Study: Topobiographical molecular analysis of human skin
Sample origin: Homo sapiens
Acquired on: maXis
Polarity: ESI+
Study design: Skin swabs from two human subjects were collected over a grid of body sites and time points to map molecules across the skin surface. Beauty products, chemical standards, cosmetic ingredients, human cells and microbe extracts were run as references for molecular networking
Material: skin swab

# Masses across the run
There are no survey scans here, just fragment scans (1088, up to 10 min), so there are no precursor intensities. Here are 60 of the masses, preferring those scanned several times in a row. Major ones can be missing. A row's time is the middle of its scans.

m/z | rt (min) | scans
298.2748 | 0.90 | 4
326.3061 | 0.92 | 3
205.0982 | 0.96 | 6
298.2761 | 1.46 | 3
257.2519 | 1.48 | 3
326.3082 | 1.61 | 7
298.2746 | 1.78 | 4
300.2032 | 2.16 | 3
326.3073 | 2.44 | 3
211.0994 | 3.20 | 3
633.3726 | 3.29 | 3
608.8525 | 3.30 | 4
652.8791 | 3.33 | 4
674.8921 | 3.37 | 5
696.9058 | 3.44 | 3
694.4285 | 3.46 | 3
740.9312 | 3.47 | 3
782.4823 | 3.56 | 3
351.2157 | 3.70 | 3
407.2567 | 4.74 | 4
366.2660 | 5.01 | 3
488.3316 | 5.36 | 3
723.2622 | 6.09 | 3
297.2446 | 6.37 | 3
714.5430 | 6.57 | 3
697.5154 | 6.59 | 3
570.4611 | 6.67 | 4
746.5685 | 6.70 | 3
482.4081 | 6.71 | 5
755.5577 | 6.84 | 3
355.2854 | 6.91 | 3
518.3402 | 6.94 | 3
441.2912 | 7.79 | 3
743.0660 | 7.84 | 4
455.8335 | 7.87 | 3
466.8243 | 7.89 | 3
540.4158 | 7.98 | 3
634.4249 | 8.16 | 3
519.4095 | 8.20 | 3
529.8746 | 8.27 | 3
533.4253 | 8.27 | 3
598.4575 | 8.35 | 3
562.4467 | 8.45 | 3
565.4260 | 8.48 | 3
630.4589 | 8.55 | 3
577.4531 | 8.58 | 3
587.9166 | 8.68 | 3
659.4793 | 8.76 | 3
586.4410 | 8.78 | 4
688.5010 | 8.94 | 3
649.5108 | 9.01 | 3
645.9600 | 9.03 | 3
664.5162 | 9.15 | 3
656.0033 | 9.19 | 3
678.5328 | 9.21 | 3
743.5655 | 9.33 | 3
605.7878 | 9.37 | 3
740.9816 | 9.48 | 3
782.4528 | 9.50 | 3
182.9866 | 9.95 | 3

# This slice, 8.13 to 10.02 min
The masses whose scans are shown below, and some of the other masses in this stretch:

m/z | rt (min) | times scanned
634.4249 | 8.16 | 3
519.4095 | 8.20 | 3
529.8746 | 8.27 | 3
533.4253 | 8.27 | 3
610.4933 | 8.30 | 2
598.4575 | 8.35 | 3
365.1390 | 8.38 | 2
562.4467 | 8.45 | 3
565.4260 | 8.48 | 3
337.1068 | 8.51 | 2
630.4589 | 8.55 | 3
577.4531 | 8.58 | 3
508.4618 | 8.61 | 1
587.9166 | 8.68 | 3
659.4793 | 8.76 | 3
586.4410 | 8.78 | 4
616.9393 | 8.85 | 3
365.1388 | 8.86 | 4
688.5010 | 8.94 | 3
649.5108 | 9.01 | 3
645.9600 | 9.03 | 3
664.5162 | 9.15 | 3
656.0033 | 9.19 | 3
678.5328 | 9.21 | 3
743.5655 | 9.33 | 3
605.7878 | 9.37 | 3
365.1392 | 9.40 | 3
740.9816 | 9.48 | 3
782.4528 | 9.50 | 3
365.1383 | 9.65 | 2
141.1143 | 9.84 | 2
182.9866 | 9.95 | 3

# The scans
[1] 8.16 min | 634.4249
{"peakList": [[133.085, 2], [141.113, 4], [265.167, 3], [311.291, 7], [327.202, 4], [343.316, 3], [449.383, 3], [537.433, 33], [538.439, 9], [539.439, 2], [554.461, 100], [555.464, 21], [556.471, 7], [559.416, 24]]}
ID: Ion C29H64NO11S+, likely [M+NH4]+ of C29H60O11S; structure open.

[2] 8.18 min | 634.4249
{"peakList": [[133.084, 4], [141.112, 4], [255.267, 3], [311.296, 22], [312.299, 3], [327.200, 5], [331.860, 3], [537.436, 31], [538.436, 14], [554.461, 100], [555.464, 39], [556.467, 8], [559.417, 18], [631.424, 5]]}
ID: Ion formula probably C29H64NO11S+. This scan alone may not settle the call.

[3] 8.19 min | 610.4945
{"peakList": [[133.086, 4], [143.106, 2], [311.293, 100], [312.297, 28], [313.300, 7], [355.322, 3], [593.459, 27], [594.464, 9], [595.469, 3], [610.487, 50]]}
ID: [M+NH4]+ of C32H64O9; a weak lead is CCCCCCCCCCCCCCCCCC(=O)OCCOCCOCCOCCOCCOCCOCCO or something close to it. (p = 0.57). Likely class: Fatty Acyls.
Peak assignments:
  610.487 precursor
  593.459 C32H65O9+ loss of NH3
  311.293 C20H39O2+

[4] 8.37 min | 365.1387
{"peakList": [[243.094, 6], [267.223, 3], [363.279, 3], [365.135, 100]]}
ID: Ion formula probably C20H22NaO5+. This ion alone may not settle the call.

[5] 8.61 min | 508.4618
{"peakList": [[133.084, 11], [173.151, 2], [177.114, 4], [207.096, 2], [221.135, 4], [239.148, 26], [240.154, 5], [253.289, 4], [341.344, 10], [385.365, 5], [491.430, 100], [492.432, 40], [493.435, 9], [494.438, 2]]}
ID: Ion C28H62NO6+, likely [M+NH4]+ of C28H58O6; structure open. (p = 0.97). Likely class: Organooxygen compounds.
Candidates for C28H58O6 [M+NH4]+, with the chance of each:
  2-[2-[2-[2-(2-octadecoxyethoxy)ethoxy]ethoxy]ethoxy]ethanol, CCCCCCCCCCCCCCCCCCOCCOCCOCCOCCOCCO: 44%
  none of these: 56%
Peak assignments:
  491.430 C28H59O6+ loss of NH3
  239.148 C10H23O6+

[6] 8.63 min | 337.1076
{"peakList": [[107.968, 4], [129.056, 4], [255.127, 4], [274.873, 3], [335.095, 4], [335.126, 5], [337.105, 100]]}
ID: Ion formula probably C18H18NaO5+. This ion alone may not settle the call.

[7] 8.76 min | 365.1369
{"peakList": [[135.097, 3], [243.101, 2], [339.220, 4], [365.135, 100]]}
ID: Ion formula probably C20H22NaO5+. This scan alone may not settle the call.

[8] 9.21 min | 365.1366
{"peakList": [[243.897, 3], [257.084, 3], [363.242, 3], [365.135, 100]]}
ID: The ion is C20H22NaO5+. This ion alone may not settle the call.

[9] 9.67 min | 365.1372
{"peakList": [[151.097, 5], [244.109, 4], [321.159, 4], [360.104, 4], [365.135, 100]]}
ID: Tentatively Di(propylene glycol) dibenzoate, CC(COCC(C)OC(=O)c1ccccc1)OC(=O)c1ccccc1 (C20H22O5, [M+Na]+). (p = 0.57). Likely class: Benzene and substituted derivatives. This ion alone may not settle the call.
Peak assignments:
  365.135 precursor
  151.097 C6H15O4+

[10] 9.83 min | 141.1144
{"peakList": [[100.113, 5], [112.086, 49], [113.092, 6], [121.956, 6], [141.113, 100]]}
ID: Ion C6H13N4+, likely [M+H]+ of C6H12N4; structure open. This scan alone may not settle the call. (p = 0.83).
Candidates for C6H12N4 [M+H]+, with the chance of each:
  Methenamine, C1N2CN3CN1CN(C2)C3: 25%
  none of these: 75%
Peak assignments:
  141.113 precursor
  112.086 C5H10N3+ loss of CH3N

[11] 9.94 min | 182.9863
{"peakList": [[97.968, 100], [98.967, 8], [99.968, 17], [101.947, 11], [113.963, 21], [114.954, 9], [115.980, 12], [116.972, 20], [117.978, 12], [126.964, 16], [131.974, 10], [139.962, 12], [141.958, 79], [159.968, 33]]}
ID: Likely inorganic or metal-containing ion. This scan alone may not settle the call. (p = 0.75)

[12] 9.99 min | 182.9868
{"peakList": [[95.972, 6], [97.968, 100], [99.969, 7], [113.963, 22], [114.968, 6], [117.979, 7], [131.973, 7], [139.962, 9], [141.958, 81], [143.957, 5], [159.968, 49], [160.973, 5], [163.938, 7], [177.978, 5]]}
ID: Likely inorganic or metal-containing ion. (p = 0.80)

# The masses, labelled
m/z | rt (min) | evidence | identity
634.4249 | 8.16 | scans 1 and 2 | probably C29H60O11S [M+NH4]+
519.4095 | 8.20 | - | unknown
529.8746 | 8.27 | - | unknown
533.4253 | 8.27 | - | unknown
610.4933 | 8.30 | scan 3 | tentatively CCCCCCCCCCCCCCCCCC(=O)OCCOCCOCCOCCOCCOCCOCCO or an isomer, C32H64O9 [M+NH4]+, usually a lab contaminant
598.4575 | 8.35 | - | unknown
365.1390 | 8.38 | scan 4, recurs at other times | tentatively C20H22NaO5+ (perhaps background, or a peak's tail)
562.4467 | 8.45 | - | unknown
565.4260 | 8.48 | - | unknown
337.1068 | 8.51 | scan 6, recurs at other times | tentatively C18H18NaO5+ (perhaps background, or a peak's tail)
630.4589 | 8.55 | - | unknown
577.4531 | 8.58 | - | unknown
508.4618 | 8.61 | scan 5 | probably C28H58O6 [M+NH4]+
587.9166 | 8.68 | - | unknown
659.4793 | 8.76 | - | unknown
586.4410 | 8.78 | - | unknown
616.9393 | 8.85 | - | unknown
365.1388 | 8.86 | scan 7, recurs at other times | tentatively C20H22NaO5+ (perhaps background, or a peak's tail)
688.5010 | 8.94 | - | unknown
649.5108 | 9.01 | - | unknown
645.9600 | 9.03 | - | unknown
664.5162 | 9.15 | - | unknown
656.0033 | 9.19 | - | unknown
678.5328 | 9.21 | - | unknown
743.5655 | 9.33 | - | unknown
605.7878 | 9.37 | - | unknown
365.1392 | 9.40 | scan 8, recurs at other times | probably C20H22NaO5+ (perhaps background, or a peak's tail)
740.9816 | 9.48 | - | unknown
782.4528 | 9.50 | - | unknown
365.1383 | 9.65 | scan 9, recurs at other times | tentatively Di(propylene glycol) dibenzoate, C20H22O5 [M+Na]+, usually a lab contaminant (perhaps background, or a peak's tail)
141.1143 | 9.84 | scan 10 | probably C6H12N4 [M+H]+
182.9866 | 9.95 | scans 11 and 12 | probably an inorganic or metal-containing ion